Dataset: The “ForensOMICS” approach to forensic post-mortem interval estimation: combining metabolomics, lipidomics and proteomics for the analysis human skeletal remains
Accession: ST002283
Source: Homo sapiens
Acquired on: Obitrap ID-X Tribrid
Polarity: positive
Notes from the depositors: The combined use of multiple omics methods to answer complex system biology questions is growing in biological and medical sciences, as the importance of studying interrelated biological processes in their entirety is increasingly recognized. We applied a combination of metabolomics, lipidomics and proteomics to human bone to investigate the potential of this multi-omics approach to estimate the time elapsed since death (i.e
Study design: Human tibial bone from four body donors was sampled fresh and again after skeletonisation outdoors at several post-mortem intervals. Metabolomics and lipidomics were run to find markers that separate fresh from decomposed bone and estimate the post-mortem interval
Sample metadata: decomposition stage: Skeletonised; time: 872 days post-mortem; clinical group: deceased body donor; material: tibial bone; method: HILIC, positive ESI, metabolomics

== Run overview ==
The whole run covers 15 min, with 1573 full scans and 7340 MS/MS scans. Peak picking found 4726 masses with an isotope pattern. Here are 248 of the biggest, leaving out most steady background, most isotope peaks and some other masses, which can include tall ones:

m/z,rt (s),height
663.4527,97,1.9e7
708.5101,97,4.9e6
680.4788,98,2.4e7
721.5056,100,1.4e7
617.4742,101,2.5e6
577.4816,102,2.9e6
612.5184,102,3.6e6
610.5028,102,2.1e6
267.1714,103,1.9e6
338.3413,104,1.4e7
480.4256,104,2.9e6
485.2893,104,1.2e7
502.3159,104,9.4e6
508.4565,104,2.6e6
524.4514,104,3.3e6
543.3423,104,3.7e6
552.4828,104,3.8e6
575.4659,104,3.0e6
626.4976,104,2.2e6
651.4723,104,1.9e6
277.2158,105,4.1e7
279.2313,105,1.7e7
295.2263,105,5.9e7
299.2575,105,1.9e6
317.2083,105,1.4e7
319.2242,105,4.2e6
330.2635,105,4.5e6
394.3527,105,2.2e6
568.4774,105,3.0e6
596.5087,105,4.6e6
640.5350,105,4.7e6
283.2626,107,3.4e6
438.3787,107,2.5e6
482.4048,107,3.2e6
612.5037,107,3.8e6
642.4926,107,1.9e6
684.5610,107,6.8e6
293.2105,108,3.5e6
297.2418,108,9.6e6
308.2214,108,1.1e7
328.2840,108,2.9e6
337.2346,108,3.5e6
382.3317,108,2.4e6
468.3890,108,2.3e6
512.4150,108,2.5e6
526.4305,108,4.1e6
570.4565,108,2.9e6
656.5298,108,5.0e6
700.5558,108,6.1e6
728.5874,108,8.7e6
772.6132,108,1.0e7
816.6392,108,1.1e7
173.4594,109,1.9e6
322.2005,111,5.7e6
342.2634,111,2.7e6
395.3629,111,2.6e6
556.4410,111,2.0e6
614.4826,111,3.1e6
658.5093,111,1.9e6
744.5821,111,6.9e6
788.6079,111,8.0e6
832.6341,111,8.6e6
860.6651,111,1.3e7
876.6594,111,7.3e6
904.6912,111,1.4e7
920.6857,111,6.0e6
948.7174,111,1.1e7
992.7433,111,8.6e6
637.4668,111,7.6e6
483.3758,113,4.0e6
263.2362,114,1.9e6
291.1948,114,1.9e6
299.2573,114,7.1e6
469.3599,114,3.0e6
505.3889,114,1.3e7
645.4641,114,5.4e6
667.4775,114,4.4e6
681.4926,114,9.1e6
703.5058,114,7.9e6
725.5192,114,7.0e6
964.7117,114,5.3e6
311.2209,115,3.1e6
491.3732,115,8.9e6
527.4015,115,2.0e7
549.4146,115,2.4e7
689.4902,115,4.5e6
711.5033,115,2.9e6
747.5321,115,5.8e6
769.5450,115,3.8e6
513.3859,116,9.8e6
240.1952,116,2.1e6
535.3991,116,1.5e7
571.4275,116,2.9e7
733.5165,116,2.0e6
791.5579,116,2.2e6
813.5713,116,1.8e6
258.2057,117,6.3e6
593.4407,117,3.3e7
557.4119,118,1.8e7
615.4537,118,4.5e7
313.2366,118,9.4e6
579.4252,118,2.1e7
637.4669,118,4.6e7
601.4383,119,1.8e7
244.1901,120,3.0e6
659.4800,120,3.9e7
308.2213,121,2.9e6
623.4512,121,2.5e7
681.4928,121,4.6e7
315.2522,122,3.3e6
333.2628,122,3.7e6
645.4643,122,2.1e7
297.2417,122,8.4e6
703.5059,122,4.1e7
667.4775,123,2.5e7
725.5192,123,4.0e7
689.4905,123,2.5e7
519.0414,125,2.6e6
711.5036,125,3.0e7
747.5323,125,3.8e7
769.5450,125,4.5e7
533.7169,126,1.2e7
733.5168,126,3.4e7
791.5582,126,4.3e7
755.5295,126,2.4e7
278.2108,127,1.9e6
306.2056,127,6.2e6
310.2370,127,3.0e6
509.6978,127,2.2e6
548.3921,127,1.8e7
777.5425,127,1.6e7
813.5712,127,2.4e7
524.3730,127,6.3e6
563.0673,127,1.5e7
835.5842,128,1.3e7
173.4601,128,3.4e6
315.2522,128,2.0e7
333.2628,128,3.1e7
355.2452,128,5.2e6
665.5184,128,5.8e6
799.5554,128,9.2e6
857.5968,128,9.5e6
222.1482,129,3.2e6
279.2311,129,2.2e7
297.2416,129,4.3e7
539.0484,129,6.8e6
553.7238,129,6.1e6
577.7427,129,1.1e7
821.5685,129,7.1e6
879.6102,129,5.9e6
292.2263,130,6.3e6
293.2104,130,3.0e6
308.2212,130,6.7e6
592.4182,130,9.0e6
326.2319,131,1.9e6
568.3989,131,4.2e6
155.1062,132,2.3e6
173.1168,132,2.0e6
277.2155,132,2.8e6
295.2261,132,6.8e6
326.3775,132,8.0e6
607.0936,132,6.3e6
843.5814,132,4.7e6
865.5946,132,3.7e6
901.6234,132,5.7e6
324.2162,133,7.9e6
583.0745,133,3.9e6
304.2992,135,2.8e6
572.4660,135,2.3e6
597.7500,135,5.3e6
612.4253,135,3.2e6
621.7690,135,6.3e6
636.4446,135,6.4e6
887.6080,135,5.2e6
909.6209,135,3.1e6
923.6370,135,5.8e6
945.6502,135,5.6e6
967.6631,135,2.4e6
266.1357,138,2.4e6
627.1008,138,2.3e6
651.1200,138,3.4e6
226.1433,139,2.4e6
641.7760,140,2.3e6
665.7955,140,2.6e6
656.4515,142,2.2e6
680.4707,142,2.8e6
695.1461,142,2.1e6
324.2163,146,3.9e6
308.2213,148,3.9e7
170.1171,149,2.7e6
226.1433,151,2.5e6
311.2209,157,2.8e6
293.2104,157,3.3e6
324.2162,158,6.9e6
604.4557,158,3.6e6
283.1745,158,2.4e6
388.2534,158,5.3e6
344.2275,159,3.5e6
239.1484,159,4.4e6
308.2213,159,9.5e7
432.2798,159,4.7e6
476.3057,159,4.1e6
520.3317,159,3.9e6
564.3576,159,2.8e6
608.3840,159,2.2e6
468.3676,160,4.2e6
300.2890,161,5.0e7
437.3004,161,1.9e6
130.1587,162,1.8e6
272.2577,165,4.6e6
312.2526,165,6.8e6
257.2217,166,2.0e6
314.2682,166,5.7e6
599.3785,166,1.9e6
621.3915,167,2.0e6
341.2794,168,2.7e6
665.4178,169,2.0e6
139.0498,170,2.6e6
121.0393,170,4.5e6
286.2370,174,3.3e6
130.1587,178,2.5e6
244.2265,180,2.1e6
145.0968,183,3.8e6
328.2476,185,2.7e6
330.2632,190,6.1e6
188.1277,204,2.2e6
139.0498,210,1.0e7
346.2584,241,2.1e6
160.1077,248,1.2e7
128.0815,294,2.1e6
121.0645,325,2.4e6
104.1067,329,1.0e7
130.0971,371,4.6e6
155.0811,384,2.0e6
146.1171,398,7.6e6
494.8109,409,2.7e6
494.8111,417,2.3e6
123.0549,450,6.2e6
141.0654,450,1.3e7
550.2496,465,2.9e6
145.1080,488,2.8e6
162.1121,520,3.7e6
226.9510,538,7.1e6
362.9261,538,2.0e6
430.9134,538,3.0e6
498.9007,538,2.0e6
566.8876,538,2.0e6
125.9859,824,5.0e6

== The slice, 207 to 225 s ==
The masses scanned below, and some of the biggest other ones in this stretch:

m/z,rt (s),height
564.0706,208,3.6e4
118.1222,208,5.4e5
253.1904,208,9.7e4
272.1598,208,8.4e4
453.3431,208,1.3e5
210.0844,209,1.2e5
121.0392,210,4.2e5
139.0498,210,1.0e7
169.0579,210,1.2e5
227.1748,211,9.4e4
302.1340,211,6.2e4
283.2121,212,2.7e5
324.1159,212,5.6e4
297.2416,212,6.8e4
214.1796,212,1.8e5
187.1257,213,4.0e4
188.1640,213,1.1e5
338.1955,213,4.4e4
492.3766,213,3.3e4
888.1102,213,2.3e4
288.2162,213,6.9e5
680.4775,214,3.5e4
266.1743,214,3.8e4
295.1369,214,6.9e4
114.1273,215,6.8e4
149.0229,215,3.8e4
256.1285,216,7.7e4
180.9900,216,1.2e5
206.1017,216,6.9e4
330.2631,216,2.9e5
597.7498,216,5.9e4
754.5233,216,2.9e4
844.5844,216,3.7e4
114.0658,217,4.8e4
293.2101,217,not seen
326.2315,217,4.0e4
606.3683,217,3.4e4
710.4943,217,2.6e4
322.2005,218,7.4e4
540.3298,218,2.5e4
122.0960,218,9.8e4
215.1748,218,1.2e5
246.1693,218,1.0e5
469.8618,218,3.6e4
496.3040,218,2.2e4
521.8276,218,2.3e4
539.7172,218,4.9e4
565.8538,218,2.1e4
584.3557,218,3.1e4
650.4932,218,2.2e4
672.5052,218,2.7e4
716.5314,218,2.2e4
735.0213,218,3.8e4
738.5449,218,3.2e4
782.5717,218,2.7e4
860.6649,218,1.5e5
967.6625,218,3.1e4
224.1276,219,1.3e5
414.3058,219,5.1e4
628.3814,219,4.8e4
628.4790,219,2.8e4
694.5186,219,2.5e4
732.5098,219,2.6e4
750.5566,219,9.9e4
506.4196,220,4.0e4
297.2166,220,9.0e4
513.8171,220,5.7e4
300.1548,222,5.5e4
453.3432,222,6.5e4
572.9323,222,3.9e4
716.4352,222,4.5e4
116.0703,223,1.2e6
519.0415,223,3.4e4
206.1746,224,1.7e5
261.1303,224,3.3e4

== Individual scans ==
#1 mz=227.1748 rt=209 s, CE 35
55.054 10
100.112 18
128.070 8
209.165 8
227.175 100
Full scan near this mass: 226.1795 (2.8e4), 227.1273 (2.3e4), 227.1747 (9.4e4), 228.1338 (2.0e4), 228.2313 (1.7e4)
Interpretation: The ion is C12H23N2O2+.
Fragment ions:
- 55.054 C4H7+
- 100.112 C6H14N+
- 128.070 C6H10NO2+ (C6H13N lost)
- 209.165 C12H21N2O+ (H2O lost)
- 227.175 C12H23N2O2+ precursor

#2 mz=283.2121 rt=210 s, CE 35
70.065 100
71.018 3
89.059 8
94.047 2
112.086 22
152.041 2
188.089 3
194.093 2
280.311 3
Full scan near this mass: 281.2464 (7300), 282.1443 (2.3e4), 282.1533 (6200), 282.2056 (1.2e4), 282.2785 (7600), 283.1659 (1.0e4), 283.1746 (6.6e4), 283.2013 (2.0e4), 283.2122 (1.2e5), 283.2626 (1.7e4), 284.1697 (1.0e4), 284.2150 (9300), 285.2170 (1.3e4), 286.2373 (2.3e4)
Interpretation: Candidate ion formulas, none certain: C14H27N4O2+, score 0.73. Assuming C14H27N4O2+: fragment formulas: 112.086 C5H10N3+, 70.065 C4H8N+. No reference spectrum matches.

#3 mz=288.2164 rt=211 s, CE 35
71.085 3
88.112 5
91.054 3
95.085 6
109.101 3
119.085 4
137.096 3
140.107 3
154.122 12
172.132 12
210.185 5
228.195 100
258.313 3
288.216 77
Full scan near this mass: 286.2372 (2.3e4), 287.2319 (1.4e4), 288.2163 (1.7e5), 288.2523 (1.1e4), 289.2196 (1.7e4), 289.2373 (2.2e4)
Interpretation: The ion is C15H30NO4+. Class: Fatty Acyls.
Fragment ions:
- 88.112 C5H14N+
- 95.085 C7H11+
- 154.122 C9H16NO+
- 172.132 C9H18NO2+
- 210.185 C13H24NO+ (C2H6O3 lost)
- 228.195 C13H26NO2+ (C2H4O2 lost)
- 288.216 C15H30NO4+ precursor

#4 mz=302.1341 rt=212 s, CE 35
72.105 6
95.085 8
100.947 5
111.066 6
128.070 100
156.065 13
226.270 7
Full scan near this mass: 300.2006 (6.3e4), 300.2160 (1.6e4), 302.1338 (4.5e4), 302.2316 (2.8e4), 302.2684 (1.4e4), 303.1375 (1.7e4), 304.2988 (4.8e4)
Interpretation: No formula scored well. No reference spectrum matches.

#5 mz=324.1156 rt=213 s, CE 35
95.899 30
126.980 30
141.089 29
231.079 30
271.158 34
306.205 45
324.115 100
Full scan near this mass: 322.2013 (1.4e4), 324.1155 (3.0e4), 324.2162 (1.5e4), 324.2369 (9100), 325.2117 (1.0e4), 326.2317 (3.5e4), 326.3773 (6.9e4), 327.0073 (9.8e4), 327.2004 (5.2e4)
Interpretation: The ion is C12H19N3NaO6+. This scan alone may not settle the call.

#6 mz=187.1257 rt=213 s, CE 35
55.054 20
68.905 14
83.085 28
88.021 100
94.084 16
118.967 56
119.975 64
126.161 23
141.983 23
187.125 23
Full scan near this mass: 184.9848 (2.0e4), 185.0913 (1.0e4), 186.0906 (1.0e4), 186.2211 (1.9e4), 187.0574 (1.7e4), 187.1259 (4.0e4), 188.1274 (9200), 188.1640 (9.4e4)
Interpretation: Tentatively 3-cyclohexyl-1,1-dimethylthiourea, CN(C)C(=S)NC1CCCCC1 or a related isomer (C9H18N2S, [M+H]+). Much of the strong signal is not assigned to this ion.

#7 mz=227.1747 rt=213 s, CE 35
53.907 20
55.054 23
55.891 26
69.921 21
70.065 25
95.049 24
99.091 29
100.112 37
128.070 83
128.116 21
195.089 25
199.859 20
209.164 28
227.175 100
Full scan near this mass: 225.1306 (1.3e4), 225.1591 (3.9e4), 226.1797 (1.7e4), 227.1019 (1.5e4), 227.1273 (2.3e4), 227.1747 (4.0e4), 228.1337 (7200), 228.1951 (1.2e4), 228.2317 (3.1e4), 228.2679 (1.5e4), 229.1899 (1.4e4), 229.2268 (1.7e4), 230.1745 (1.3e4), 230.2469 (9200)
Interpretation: Best ion formula, uncertain: C12H23N2O2+.
Fragment ions:
- 55.054 C4H7+
- 70.065 C4H8N+
- 95.049 C6H7O+
- 99.091 C5H11N2+
- 100.112 C6H14N+
- 128.070 C6H10NO2+ (C6H13N lost)
- 209.164 C12H21N2O+ (H2O lost)
- 227.175 C12H23N2O2+ precursor

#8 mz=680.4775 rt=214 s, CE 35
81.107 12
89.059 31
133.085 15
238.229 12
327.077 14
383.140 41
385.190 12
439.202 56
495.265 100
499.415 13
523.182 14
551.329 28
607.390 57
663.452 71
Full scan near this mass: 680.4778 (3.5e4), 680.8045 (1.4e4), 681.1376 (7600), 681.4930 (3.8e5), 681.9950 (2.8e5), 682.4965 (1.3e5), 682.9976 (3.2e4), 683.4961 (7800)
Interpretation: Ion C42H67NO4P+, likely [M+NH4]+ of C42H63O4P; structure open. Class: Organic phosphoric acids and derivatives.
Fragment ions:
- 327.077 C18H16O4P+
- 383.140 C22H24O4P+
- 385.190 C23H30O3P+
- 439.202 C26H32O4P+
- 495.265 C30H40O4P+
- 499.415 C36H53N+•
- 607.390 C38H56O4P+ (C4H11N lost)
- 663.452 C42H64O4P+ (NH3 lost)

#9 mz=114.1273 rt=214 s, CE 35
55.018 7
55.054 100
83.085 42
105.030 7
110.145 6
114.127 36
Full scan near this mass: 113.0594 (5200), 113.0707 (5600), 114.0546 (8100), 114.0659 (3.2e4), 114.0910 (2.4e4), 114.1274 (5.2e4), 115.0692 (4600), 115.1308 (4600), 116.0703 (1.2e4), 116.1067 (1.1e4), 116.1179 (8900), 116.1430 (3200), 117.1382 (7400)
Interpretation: The ion is C7H16N+. Class: Organonitrogen compounds.
Fragment ions:
- 55.054 C4H7+ (C3H9N lost)
- 83.085 C6H11+ (CH5N lost)
- 114.127 C7H16N+ precursor

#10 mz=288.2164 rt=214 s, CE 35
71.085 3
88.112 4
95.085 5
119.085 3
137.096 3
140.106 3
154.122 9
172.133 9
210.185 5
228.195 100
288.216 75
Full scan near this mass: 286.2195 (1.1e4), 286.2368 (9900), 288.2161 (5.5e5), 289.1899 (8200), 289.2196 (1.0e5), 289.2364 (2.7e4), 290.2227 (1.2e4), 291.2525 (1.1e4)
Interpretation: The ion is C15H30NO4+. Class: Fatty Acyls.
Fragment ions:
- 95.085 C7H11+
- 154.122 C9H16NO+
- 172.133 C9H18NO2+
- 210.185 C13H24NO+ (C2H6O3 lost)
- 228.195 C13H26NO2+ (C2H4O2 lost)
- 288.216 C15H30NO4+ precursor

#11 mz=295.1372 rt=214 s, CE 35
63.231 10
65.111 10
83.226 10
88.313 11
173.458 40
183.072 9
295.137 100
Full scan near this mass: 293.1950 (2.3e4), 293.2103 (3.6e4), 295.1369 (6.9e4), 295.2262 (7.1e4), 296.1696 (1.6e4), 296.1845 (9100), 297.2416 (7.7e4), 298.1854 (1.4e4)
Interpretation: The ion is C11H20N4NaO4+. This ion alone may not settle the call. The spectrum may be mixed.

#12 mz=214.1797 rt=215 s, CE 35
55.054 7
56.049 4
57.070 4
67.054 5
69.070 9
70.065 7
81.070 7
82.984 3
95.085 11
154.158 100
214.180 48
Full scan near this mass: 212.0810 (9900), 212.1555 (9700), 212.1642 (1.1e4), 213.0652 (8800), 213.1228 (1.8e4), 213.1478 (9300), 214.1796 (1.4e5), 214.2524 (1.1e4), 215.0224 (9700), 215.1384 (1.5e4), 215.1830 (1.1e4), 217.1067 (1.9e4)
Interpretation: The ion is C12H24NO2+.
Fragment ions:
- 55.054 C4H7+
- 57.070 C4H9+
- 67.054 C5H7+
- 69.070 C5H9+
- 70.065 C4H8N+
- 81.070 C6H9+
- 95.085 C7H11+
- 154.158 C10H20N+ (C2H4O2 lost)
- 214.180 C12H24NO2+ precursor

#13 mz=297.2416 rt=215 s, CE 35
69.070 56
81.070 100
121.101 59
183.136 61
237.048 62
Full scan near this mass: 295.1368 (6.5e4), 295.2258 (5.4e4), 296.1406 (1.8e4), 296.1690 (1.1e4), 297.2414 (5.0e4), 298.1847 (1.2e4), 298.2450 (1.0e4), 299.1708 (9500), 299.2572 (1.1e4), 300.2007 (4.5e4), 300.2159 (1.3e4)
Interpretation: The ion is C18H33O3+.
Fragment ions:
- 69.070 C5H9+
- 81.070 C6H9+
- 121.101 C9H13+
- 183.136 C11H19O2+

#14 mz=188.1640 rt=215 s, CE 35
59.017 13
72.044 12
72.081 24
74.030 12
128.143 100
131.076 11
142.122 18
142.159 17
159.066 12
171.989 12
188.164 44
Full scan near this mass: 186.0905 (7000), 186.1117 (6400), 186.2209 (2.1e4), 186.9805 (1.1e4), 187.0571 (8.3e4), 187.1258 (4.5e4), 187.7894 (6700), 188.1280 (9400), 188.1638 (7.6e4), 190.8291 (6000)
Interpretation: Ion C10H22NO2+, likely [M+H]+ of C10H21NO2; structure open.
Fragment ions:
- 72.044 C3H6NO+
- 72.081 C4H10N+
- 128.143 C8H18N+ (C2H4O2 lost)
- 142.122 C8H16NO+ (C2H6O lost)
- 142.159 C9H20N+ (CH2O2 lost)
- 188.164 C10H22NO2+ precursor

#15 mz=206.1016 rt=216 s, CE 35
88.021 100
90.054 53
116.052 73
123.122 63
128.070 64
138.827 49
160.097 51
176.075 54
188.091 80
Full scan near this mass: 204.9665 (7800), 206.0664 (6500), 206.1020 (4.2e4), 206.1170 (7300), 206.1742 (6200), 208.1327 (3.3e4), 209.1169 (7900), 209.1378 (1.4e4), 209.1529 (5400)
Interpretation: Ion C8H16NO5+, likely [M+H]+ of C8H15NO5; structure open. Much of the strong signal is not assigned to this ion.

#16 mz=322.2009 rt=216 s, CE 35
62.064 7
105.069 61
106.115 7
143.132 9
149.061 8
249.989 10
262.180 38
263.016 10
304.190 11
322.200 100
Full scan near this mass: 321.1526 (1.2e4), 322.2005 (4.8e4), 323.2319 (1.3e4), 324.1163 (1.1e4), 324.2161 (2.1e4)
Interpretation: Precursor loses H2O to 304.190, C2H4O2 to 262.180. No formula scored well. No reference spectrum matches.

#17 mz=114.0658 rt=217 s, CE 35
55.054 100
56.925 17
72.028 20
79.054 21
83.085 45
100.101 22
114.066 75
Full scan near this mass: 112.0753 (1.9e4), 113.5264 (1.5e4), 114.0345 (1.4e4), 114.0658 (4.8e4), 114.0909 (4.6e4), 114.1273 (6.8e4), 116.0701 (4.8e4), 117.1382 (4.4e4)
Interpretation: Best ion formula, uncertain: C4H8N3O+. The spectrum may be mixed.

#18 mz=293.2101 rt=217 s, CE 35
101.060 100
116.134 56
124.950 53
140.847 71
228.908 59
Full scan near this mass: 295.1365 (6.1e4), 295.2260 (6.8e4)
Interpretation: Best ion formula, uncertain: C18H29O3+. Much of the strong signal is not assigned to this ion.

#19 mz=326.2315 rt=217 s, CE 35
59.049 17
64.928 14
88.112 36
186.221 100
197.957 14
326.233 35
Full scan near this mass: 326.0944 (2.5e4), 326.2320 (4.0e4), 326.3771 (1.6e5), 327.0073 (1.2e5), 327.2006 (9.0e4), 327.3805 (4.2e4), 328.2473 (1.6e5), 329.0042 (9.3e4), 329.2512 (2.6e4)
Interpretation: The ion is C18H32NO4+.
Fragment ions:
- 59.049 C3H7O+
- 88.112 C5H14N+
- 186.221 C12H28N+
- 326.233 C18H32NO4+ precursor
Structure candidates for C18H31NO4 [M+H]+, most likely first:
- Bisoprolol, CC(C)NCC(O)COc1ccc(COCCOC(C)C)cc1, p=0.30
- something else, p=0.70

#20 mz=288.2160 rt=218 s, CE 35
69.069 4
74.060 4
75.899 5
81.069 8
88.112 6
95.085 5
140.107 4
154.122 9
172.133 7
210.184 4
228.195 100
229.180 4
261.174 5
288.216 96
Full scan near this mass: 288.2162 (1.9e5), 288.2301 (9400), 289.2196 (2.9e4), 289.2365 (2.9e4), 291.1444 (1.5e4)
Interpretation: The ion is C15H30NO4+. Class: Fatty Acyls.
Fragment ions:
- 69.069 C5H9+
- 74.060 C3H8NO+
- 81.069 C6H9+
- 88.112 C5H14N+
- 95.085 C7H11+
- 140.107 C8H14NO+
- 154.122 C9H16NO+
- 172.133 C9H18NO2+
- 210.184 C13H24NO+ (C2H6O3 lost)
- 228.195 C13H26NO2+ (C2H4O2 lost)
- 229.180 C13H25O3+ (C2H5NO lost)
- 288.216 C15H30NO4+ precursor

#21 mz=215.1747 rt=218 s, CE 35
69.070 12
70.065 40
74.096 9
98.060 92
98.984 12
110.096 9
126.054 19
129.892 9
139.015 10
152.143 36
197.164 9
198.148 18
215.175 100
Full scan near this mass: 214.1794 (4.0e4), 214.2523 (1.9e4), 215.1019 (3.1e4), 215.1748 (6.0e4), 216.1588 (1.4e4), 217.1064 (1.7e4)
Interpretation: Ion C11H23N2O2+, likely [M+H]+ of C11H22N2O2; structure open.
Fragment ions:
- 69.070 C5H9+
- 70.065 C4H8N+
- 74.096 C4H12N+
- 98.060 C5H8NO+
- 110.096 C7H12N+
- 152.143 C10H18N+ (CH5NO2 lost)
- 197.164 C11H21N2O+ (H2O lost)
- 198.148 C11H20NO2+ (NH3 lost)
- 215.175 C11H23N2O2+ precursor

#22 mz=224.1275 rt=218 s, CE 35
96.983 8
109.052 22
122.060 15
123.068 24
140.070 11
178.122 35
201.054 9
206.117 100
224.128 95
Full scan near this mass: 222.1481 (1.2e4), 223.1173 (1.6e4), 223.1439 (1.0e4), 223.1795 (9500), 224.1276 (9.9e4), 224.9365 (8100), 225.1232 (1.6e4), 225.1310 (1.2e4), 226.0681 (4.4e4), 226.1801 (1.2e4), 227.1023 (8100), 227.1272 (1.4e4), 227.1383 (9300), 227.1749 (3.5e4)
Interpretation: The ion is C12H18NO3+.
Fragment ions:
- 109.052 C6H7NO+•
- 122.060 C7H8NO+
- 123.068 C7H9NO+•
- 140.070 C7H10NO2+ (C5H8O lost)
- 178.122 C11H16NO+ (CH2O2 lost)
- 206.117 C12H16NO2+ (H2O lost)
- 224.128 C12H18NO3+ precursor

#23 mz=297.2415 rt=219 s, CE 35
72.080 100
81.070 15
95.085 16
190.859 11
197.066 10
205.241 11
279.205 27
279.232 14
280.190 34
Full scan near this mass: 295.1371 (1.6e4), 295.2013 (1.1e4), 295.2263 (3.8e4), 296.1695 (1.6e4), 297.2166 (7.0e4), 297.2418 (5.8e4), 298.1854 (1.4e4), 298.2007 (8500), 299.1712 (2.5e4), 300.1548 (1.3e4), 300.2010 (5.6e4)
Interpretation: Best ion formula, uncertain: C18H33O3+. This scan alone may not settle the call. Much of the strong signal is not assigned to this ion. The spectrum may be mixed.

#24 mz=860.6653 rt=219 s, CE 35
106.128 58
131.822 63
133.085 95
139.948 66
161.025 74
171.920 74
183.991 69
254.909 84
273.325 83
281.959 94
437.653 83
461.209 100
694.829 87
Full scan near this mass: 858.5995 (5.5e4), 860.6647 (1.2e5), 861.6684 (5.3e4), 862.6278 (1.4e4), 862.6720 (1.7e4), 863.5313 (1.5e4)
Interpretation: Best ion formula, uncertain: C44H94NO14+. This scan alone may not settle the call. Much of the strong signal is not assigned to this ion.

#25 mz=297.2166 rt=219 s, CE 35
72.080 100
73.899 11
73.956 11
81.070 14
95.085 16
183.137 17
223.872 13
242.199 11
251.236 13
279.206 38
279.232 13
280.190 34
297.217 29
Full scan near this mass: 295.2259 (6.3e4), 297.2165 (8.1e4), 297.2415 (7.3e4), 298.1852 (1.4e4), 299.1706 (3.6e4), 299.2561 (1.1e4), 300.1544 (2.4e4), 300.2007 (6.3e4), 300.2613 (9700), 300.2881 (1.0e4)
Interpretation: The ion is C16H29N2O3+.
Fragment ions:
- 72.080 C4H10N+
- 81.070 C6H9+
- 95.085 C7H11+
- 183.137 C11H19O2+
- 279.206 C16H27N2O2+ (H2O lost)
- 280.190 C16H26NO3+ (NH3 lost)
- 297.217 C16H29N2O3+ precursor
Structure candidates, most likely first:
- Moxisylyte, CC(=O)Oc1cc(C(C)C)c(OCCN(C)C)cc1C as [M+NH4]+, p=0.05
- C=C(CCCCCC(=O)O)C(=C)CC(=O)NCCCCN as [M+H]+ (in silico), p=0.05
- something else, p=0.90

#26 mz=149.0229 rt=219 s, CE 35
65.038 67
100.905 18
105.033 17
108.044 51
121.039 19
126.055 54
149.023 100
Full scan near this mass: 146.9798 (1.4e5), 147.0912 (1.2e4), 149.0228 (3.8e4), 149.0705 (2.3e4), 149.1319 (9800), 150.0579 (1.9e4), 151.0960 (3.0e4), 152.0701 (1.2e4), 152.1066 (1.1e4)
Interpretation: The ion is C8H5O3+. May be an in-source fragment.

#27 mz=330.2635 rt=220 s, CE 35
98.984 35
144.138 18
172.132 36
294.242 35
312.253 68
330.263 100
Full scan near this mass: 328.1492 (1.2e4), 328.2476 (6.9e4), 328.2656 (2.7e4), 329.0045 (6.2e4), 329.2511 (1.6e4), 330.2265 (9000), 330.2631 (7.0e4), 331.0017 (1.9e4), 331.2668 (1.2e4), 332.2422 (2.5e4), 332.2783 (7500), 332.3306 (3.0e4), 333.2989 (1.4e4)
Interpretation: The ion is C18H36NO4+.
Fragment ions:
- 144.138 C8H18NO+
- 172.132 C9H18NO2+
- 294.242 C18H32NO2+ (2 H2O lost)
- 312.253 C18H34NO3+ (H2O lost)
- 330.263 C18H36NO4+ precursor

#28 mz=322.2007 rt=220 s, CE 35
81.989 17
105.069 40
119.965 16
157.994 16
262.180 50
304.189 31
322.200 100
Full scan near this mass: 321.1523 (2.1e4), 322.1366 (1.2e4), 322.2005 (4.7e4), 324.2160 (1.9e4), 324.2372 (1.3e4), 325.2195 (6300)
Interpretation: Ion C18H28NO4+, likely [M+H]+ of C18H27NO4; structure open.
Fragment ions:
- 105.069 C8H9+
- 262.180 C16H24NO2+ (C2H4O2 lost)
- 304.189 C18H26NO3+ (H2O lost)
- 322.200 C18H28NO4+ precursor

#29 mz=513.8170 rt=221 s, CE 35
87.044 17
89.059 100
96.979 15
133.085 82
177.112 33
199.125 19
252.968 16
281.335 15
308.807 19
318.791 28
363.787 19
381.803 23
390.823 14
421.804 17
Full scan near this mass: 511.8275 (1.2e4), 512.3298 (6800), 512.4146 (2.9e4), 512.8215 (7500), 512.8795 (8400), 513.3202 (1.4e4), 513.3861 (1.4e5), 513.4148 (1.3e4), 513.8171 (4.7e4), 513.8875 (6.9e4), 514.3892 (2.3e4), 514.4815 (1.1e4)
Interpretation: Likely inorganic or metal-containing ion. This scan alone may not settle the call. The spectrum may be mixed.

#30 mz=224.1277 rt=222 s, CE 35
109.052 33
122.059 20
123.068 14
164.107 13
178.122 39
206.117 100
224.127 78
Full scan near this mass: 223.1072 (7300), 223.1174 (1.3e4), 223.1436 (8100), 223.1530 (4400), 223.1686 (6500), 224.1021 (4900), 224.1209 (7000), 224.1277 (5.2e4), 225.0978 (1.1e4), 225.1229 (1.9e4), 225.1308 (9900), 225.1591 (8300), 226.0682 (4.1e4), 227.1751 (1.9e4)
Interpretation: The ion is C12H18NO3+.
Fragment ions:
- 109.052 C6H7NO+•
- 122.059 C7H8NO+
- 123.068 C7H9NO+•
- 164.107 C10H14NO+ (C2H4O2 lost)
- 178.122 C11H16NO+ (CH2O2 lost)
- 206.117 C12H16NO2+ (H2O lost)
- 224.127 C12H18NO3+ precursor

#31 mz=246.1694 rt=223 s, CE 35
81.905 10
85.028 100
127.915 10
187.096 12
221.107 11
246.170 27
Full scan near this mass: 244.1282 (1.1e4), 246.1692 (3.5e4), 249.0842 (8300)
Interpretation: The ion is C12H24NO4+.
Fragment ions:
- 85.028 C4H5O2+
- 187.096 C9H15O4+ (C3H9N lost)
- 246.170 C12H24NO4+ precursor

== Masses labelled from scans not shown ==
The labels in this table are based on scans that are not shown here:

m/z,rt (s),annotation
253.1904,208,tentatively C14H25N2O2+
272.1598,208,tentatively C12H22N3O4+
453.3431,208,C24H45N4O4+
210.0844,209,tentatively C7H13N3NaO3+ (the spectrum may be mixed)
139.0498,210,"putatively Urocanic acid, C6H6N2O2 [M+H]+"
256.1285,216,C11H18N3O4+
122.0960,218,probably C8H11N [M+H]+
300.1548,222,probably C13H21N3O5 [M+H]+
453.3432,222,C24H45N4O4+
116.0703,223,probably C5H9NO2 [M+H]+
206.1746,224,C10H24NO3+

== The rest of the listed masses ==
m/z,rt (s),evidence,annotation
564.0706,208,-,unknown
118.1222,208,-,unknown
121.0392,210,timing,probably [M+H-H2O]+ of the molecule that gives 139.0498 (putatively Urocanic acid)
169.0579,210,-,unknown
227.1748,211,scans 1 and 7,C12H23N2O2+
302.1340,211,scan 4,unknown
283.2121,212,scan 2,unknown
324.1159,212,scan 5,probably C12H19N3NaO6+
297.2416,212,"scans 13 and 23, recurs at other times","C18H33O3+ (perhaps background, or a peak's tail)"
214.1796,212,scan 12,C12H24NO2+
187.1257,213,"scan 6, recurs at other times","tentatively 3-cyclohexyl-1,1-dimethylthiourea or an isomer, C9H18N2S [M+H]+ (the spectrum may be mixed) (perhaps background, or a peak's tail)"
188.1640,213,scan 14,probably C10H21NO2 [M+H]+
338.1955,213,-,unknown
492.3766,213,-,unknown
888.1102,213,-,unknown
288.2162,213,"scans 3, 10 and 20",C15H30NO4+
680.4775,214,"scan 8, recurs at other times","probably C42H63O4P [M+NH4]+ (perhaps background, or a peak's tail)"
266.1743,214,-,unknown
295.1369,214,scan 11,probably C11H20N4NaO4+ (the spectrum may be mixed)
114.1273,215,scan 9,C7H16N+
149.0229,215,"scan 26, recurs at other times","probably C8H5O3+ (perhaps background, or a peak's tail)"
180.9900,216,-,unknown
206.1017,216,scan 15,probably C8H15NO5 [M+H]+ (the spectrum may be mixed)
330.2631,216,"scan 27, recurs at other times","C18H36NO4+ (perhaps background, or a peak's tail)"
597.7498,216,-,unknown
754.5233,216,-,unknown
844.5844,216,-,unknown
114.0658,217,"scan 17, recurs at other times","tentatively C4H8N3O+ (the spectrum may be mixed) (perhaps background, or a peak's tail)"
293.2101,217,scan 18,"tentatively C18H29O3+ (the spectrum may be mixed) (not in the survey scan, so doubtful)"
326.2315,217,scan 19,C18H32NO4+
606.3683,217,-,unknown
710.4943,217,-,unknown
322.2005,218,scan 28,probably C18H27NO4 [M+H]+
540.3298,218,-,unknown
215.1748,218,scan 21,probably C11H22N2O2 [M+H]+
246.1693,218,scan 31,C12H24NO4+
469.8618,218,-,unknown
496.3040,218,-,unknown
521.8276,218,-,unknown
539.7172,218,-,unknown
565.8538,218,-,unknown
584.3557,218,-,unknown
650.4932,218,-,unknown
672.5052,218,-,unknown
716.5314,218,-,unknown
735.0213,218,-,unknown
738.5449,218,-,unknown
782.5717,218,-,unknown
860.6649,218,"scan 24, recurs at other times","tentatively C44H94NO14+ (the spectrum may be mixed) (perhaps background, or a peak's tail)"
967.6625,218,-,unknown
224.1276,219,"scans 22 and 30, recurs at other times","C12H18NO3+ (perhaps background, or a peak's tail)"
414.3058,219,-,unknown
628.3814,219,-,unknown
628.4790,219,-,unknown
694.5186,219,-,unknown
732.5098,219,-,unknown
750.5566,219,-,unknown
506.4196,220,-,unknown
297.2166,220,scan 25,C16H29N2O3+
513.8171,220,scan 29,probably an inorganic or metal-containing ion
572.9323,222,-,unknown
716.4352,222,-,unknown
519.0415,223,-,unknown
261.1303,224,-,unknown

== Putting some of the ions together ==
- At 210 s, 2 masses probably come from one molecule, putatively Urocanic acid (C6H6N2O2): 139.0498 [M+H]+ and 121.0392 [M+H-H2O]+.